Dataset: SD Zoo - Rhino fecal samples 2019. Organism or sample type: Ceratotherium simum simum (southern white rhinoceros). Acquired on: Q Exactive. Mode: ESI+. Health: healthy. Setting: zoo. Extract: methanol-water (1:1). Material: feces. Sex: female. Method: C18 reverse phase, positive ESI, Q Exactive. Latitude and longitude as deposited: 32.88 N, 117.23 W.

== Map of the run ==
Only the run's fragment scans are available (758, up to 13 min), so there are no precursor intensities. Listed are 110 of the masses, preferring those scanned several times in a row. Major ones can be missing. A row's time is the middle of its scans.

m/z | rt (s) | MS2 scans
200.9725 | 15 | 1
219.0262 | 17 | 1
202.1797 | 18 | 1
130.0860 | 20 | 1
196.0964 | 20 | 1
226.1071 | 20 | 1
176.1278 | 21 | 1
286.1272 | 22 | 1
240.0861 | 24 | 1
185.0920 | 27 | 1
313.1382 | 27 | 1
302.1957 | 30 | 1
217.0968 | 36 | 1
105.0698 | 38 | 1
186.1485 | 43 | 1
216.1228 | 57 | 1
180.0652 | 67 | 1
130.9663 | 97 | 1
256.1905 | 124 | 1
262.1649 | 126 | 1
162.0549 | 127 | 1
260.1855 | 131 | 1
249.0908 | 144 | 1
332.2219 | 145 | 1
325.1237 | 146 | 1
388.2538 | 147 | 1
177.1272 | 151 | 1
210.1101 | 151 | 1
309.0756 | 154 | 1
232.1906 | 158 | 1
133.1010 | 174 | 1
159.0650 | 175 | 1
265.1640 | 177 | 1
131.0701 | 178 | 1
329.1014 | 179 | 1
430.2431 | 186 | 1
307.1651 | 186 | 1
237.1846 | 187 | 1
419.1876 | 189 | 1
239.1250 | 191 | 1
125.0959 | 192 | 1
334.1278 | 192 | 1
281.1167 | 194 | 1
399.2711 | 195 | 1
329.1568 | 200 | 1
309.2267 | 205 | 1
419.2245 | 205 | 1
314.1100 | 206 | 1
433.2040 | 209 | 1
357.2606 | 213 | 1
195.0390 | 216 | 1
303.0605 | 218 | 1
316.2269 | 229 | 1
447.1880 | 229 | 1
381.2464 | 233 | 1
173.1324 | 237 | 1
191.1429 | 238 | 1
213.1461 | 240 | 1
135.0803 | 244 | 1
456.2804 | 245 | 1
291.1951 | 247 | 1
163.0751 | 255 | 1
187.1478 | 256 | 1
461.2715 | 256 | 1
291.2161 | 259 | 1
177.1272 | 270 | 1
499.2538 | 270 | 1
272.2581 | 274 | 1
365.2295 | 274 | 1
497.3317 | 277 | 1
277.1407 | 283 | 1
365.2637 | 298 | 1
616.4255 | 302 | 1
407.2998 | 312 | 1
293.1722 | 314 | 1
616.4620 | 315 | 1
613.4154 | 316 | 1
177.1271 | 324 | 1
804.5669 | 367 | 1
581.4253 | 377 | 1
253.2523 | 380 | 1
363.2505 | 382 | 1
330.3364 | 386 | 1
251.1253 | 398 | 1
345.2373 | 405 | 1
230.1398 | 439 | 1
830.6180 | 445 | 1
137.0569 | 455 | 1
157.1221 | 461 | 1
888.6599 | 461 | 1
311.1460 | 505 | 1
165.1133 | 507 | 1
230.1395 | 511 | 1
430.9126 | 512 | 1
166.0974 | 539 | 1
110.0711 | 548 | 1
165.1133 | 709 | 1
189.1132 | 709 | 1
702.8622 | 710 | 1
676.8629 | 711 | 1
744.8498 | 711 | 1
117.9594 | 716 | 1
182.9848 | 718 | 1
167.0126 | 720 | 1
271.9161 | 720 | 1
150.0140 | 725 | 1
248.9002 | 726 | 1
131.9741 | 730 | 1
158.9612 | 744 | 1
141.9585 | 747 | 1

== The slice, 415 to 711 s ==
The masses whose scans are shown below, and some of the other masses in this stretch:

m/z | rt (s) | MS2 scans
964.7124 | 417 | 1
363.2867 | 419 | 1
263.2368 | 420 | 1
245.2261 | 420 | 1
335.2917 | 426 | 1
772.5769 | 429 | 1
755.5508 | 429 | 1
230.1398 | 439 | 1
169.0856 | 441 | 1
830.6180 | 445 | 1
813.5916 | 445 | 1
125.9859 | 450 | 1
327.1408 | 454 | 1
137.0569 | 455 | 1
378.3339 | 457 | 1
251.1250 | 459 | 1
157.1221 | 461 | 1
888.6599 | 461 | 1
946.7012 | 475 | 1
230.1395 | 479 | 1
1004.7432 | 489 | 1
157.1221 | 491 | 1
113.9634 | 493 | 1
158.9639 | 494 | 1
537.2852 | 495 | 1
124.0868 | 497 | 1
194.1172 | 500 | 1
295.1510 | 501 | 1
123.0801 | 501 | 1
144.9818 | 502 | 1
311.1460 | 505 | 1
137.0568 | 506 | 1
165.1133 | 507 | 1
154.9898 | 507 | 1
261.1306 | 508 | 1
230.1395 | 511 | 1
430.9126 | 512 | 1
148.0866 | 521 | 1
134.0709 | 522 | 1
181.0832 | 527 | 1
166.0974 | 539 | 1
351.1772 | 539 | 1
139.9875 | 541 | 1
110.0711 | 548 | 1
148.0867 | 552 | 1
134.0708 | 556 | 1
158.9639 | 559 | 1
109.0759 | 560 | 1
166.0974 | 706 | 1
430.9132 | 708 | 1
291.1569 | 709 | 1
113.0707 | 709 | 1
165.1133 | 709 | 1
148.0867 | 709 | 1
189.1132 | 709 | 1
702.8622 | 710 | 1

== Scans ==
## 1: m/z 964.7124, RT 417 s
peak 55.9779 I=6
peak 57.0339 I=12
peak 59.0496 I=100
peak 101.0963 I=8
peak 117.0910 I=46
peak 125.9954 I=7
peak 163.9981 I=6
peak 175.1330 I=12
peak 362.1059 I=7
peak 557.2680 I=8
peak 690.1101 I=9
[M+NH4]+ of C48H98O17, probably CC(O)COC(C)COC(C)COC(C)COC(C)COC(C)COC(C)COC(C)COC(C)COC(C)COC(C)COC(C)COC(C)COC(C)COC(C)COC(C)CO. Likely class: Organooxygen compounds.
Peaks: 57.0339 C3H5O+; 59.0496 C3H7O+; 101.0963 C6H13O+; 117.0910 C6H13O2+; 175.1330 C9H19O3+
Ranked candidates for C48H98O17 [M+NH4]+: CC(O)COC(C)COC(C)COC(C)COC(C)COC(C)COC(C)COC(C)COC(C)COC(C)COC(C)COC(C)COC(C)COC(C)COC(C)COC(C)CO, p=0.72; other, p=0.28

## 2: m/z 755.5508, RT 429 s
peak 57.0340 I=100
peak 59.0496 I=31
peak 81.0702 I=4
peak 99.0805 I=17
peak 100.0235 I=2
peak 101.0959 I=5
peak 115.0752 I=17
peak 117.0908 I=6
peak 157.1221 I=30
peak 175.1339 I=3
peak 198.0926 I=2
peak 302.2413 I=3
Best ion formula, uncertain: C39H79O13+. This ion alone may not settle the call.
Peaks: 57.0340 C3H5O+; 59.0496 C3H7O+; 99.0805 C6H11O+; 101.0959 C6H13O+; 115.0752 C6H11O2+; 117.0908 C6H13O2+; 157.1221 C9H17O2+

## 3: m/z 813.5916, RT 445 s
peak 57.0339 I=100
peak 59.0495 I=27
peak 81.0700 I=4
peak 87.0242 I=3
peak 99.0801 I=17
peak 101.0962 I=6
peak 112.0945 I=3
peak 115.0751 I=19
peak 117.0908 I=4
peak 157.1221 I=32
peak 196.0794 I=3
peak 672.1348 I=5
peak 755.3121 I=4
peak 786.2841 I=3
Best ion formula, uncertain: C42H85O14+. Likely class: Organooxygen compounds.
Peaks: 57.0339 C3H5O+; 59.0495 C3H7O+; 99.0801 C6H11O+; 101.0962 C6H13O+; 115.0751 C6H11O2+; 117.0908 C6H13O2+; 157.1221 C9H17O2+
Ranked candidates: C=CCOCC(C)OCC(C)OCC(C)OCC(C)OCC(C)OCC(C)O as [2M+H]+, p=0.12; CC(O)COC(C)COC(C)COC(C)COC(C)COC(C)COC(C)COC(C)COC(C)COC(C)COC(C)COC(C)COC(C)COC(C)CO as [M+H-H2O]+, p=0.11; C=CCOC(C)COC(C)COC(C)COC(C)COC(C)COC(C)COC(C)COC(C)COC(C)COC(C)COC(C)COC(C)COC(C)CO as [M+H]+ (in silico), p=0.06; C=CCOCC(C)OCC(C)OCC(C)OCC(C)OCC(C)OCC(C)OCC(C)OCC(C)OCC(C)OCC(C)OCC(C)OCC(C)OCC(C)O as [M+H]+ (in silico), p=0.05; other, p=0.66

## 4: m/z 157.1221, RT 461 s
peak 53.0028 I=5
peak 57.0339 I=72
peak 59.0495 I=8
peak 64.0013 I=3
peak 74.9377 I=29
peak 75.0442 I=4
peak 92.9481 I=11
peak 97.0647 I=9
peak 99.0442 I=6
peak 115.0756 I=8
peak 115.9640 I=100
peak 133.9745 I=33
Best ion formula, uncertain: C9H17O2+. The call may need more than this one scan. Some main peaks are unassigned, so the spectrum may be mixed.

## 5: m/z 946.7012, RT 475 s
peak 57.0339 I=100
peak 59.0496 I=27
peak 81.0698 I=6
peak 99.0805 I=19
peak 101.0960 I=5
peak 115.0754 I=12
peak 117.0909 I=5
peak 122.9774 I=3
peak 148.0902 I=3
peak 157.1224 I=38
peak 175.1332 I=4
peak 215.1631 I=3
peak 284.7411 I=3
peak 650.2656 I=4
By mass alone: 157.1224 C9H17O2+, 115.0754 C6H11O2+, 101.0960 C6H13O+, 99.0805 C6H11O+, 81.0698 C6H9+, 59.0496 C3H7O+, 57.0339 C3H5O+.

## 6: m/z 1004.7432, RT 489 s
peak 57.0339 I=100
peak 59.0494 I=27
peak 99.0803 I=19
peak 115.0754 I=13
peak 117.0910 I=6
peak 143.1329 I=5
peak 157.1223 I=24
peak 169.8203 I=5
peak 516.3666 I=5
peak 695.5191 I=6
By mass alone: 157.1223 C9H17O2+, 117.0910 C6H13O2+, 115.0754 C6H11O2+, 99.0803 C6H11O+, 59.0494 C3H7O+, 57.0339 C3H5O+.

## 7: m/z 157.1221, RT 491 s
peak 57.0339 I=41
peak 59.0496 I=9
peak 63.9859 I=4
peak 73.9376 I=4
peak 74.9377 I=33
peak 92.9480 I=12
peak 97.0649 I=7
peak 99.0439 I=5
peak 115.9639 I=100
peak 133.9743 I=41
Best ion formula, uncertain: C9H17O2+. The call may need more than this one scan. Some main peaks are unassigned, so the spectrum may be mixed.

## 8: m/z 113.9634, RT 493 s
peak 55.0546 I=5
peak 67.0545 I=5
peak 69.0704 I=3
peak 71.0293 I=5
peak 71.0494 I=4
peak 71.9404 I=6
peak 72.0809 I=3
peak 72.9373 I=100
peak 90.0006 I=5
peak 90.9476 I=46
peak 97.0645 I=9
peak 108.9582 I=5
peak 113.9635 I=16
Reads as iron adduct ion (FeC2H4NO+).

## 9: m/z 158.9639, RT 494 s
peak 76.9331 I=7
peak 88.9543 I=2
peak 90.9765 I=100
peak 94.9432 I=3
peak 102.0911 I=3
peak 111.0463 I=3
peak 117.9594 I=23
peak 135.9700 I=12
Reads as salt cluster ion.

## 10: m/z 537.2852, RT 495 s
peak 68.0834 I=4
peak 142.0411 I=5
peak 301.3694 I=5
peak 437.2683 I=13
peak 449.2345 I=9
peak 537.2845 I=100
Best ion formula, uncertain: C33H37N4O3+. A better scan would help confirm this.
Peaks: 142.0411 C10H6O+•; 437.2683 C29H33N4+ (loss of C4H4O3); 537.2845 C33H37N4O3+ precursor

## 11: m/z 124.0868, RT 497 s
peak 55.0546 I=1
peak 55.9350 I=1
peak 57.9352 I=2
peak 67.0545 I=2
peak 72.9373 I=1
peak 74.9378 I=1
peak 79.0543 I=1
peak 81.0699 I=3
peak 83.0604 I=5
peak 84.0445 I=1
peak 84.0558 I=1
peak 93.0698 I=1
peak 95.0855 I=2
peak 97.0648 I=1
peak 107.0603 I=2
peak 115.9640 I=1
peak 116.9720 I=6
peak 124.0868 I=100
Composition C6H10N3+; not identified further.

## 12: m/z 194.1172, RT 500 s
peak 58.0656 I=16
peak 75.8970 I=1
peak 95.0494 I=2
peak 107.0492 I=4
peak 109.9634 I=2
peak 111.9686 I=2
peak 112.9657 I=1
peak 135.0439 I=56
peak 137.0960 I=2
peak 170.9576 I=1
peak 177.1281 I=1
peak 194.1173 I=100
[M]+ of C11H16NO2; best candidate, uncertain: (4-carboxyphenyl)methyl-trimethylazanium, C[N+](C)(C)Cc1ccc(C(=O)O)cc1.
Peaks: 58.0656 C3H8N+ (loss of C8H8O2); 107.0492 C7H7O+ (loss of C4H9NO); 135.0439 C8H7O2+ (loss of C3H9N); 194.1173 C11H16NO2+ precursor
Ranked candidates for C11H16NO2 [M]+: (4-carboxyphenyl)methyl-trimethylazanium, C[N+](C)(C)Cc1ccc(C(=O)O)cc1, p=0.58; (3-carboxyphenyl)methyl-trimethylazanium, C[N+](C)(C)Cc1cccc(C(=O)O)c1, p=0.06; other, p=0.36

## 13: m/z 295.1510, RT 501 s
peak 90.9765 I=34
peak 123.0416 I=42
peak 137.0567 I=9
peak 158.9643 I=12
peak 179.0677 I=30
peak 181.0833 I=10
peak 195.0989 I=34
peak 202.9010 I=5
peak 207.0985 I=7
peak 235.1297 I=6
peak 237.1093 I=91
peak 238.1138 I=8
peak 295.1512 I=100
Likely formula C14H24O5 ([M+Na]+, ion C14H24NaO5+).
Peaks: 123.0416 C5H8NaO2+ (loss of C9H16O3); 137.0567 C6H10NaO2+ (loss of C8H14O3); 179.0677 C8H12NaO3+ (loss of C6H12O2); 181.0833 C8H14NaO3+ (loss of C6H10O2); 195.0989 C9H16NaO3+ (loss of C5H8O2); 207.0985 C10H16NaO3+ (loss of C4H8O2); 235.1297 C12H20NaO3+ (loss of C2H4O2); 237.1093 C11H18NaO4+ (loss of C3H6O); 295.1512 C14H24NaO5+ precursor
Ranked candidates for C14H24O5 [M+Na]+: CC(CC1COC(C)(C)O1)C1OC(C)(C)OC1C=O, p=0.10; CC=CC1OC(C)(C)OC1C(O)C1COC(C)(C)O1, p=0.05; other, p=0.85

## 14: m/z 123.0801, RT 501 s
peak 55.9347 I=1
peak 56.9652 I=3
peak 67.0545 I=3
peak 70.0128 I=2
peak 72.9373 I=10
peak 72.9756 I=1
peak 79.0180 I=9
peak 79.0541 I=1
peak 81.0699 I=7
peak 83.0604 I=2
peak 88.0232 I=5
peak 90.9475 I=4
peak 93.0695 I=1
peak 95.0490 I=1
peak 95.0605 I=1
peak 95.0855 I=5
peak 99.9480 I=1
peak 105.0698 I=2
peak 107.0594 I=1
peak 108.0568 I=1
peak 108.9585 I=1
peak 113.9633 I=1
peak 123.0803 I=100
Likely formula C8H10O ([M+H]+, ion C8H11O+).

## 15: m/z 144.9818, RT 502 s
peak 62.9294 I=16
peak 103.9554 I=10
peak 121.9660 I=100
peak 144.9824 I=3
Reads as inorganic or metal-containing ion.

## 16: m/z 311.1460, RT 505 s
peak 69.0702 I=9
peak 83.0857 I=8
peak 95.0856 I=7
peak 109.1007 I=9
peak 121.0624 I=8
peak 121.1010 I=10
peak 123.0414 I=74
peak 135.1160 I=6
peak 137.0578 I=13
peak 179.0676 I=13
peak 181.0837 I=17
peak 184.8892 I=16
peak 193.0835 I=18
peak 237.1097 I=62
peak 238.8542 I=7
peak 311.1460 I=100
Likely formula C14H24O6 ([M+Na]+, ion C14H24NaO6+).
Peaks: 69.0702 C5H9+; 83.0857 C6H11+; 95.0856 C7H11+; 109.1007 C8H13+; 121.0624 C6H10NaO+ (loss of C8H14O5); 121.1010 C9H13+ (loss of C5H11NaO6); 123.0414 C5H8NaO2+ (loss of C9H16O4); 135.1160 C10H15+ (loss of C4H9NaO6); 137.0578 C6H10NaO2+ (loss of C8H14O4); 179.0676 C8H12NaO3+ (loss of C6H12O3); 181.0837 C8H14NaO3+ (loss of C6H10O3); 193.0835 C9H14NaO3+ (loss of C5H10O3); 237.1097 C11H18NaO4+ (loss of C3H6O2); 311.1460 C14H24NaO6+ precursor

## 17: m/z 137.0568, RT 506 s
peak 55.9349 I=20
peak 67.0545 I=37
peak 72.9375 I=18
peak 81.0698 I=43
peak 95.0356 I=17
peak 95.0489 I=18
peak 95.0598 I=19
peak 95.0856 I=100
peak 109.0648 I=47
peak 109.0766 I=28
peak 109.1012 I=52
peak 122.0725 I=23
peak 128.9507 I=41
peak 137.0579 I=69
Best ion formula, uncertain: C6H10NaO2+. May be an in-source fragment.

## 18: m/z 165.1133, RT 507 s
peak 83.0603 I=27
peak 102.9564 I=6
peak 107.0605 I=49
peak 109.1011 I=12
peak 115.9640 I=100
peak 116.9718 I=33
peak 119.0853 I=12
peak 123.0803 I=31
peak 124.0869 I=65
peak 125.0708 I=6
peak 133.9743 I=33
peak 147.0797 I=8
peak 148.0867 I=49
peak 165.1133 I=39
Best ion formula, uncertain: C8H13N4+.

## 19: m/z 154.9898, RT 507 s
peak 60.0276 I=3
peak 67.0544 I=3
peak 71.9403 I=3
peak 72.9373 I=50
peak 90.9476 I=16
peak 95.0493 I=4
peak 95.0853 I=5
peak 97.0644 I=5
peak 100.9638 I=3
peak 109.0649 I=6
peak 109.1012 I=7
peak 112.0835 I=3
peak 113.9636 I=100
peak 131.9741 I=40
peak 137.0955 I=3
Reads as inorganic or metal-containing ion.

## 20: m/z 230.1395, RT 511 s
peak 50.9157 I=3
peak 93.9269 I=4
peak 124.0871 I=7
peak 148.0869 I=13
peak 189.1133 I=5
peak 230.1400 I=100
Best ion formula, uncertain: C12H16N5+.
Peaks: 124.0871 C6H10N3+ (loss of C6H6N2); 148.0869 C8H10N3+ (loss of C4H6N2); 189.1133 C10H13N4+ (loss of C2H3N); 230.1400 C12H16N5+ precursor

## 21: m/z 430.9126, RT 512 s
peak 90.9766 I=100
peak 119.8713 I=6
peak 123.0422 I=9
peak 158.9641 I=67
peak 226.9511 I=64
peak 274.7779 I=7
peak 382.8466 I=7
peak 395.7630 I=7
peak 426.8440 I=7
Reads as salt cluster ion.

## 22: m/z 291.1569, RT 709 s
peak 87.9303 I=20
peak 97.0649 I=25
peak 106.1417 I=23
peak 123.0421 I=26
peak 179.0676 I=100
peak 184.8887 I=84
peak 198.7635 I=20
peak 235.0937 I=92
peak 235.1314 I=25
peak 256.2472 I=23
Neutral losses: C4H8 to 235.0937. By mass alone: 97.0649 C6H9O+.

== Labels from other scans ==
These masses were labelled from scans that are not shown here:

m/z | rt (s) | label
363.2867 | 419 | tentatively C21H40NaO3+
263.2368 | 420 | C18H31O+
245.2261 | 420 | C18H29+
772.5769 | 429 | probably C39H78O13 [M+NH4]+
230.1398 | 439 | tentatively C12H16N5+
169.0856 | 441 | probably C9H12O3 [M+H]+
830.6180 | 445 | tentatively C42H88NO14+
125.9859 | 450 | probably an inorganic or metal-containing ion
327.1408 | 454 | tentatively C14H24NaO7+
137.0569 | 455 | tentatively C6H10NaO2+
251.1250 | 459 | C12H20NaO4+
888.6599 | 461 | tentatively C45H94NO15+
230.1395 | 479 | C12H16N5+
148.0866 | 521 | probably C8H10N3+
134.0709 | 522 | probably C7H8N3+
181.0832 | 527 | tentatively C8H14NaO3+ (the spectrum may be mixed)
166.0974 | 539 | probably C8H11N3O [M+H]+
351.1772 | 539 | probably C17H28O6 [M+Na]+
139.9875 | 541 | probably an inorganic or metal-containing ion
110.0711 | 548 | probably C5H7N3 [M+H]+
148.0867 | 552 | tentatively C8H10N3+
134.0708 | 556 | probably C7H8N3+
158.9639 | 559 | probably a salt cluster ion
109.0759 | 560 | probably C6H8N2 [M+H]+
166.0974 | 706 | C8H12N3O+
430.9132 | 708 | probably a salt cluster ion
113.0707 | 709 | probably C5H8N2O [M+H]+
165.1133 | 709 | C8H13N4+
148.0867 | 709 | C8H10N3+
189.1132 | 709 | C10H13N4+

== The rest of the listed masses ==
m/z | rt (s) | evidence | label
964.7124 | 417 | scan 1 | likely CC(O)COC(C)COC(C)COC(C)COC(C)COC(C)COC(C)COC(C)COC(C)COC(C)COC(C)COC(C)COC(C)COC(C)COC(C)COC(C)CO, C48H98O17 [M+NH4]+, usually a lab contaminant
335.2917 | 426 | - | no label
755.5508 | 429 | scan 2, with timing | probably [M+H]+ of the molecule that gives 772.5769 (C39H78O13)
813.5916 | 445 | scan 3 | tentatively C42H85O14+
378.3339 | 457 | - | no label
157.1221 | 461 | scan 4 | tentatively C9H17O2+ (the spectrum may be mixed)
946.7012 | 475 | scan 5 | no label
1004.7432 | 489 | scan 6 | no label
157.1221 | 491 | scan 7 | tentatively C9H17O2+ (the spectrum may be mixed)
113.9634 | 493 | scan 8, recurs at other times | probably an iron adduct ion (perhaps background, or a peak's tail)
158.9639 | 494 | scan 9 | probably a salt cluster ion
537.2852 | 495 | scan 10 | tentatively C33H37N4O3+
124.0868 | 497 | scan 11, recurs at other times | probably C6H10N3+ (perhaps background, or a peak's tail)
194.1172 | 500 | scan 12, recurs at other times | tentatively (4-carboxyphenyl)methyl-trimethylazanium, C11H16NO2 [M]+, usually a lab contaminant (perhaps background, or a peak's tail)
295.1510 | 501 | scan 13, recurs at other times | probably C14H24O5 [M+Na]+ (perhaps background, or a peak's tail)
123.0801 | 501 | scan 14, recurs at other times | probably C8H10O [M+H]+ (perhaps background, or a peak's tail)
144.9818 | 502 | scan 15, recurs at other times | probably an inorganic or metal-containing ion (perhaps background, or a peak's tail)
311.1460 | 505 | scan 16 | probably C14H24O6 [M+Na]+
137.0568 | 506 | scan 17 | tentatively C6H10NaO2+
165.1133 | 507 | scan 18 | tentatively C8H13N4+
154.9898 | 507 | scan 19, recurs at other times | probably an inorganic or metal-containing ion (perhaps background, or a peak's tail)
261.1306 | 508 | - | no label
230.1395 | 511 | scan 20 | tentatively C12H16N5+
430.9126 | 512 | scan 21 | probably a salt cluster ion
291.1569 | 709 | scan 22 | no label
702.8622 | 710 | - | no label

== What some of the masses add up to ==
- At 429 s, 2 masses probably come from one molecule, C39H78O13: 772.5769 [M+NH4]+ and 755.5508 [M+H]+.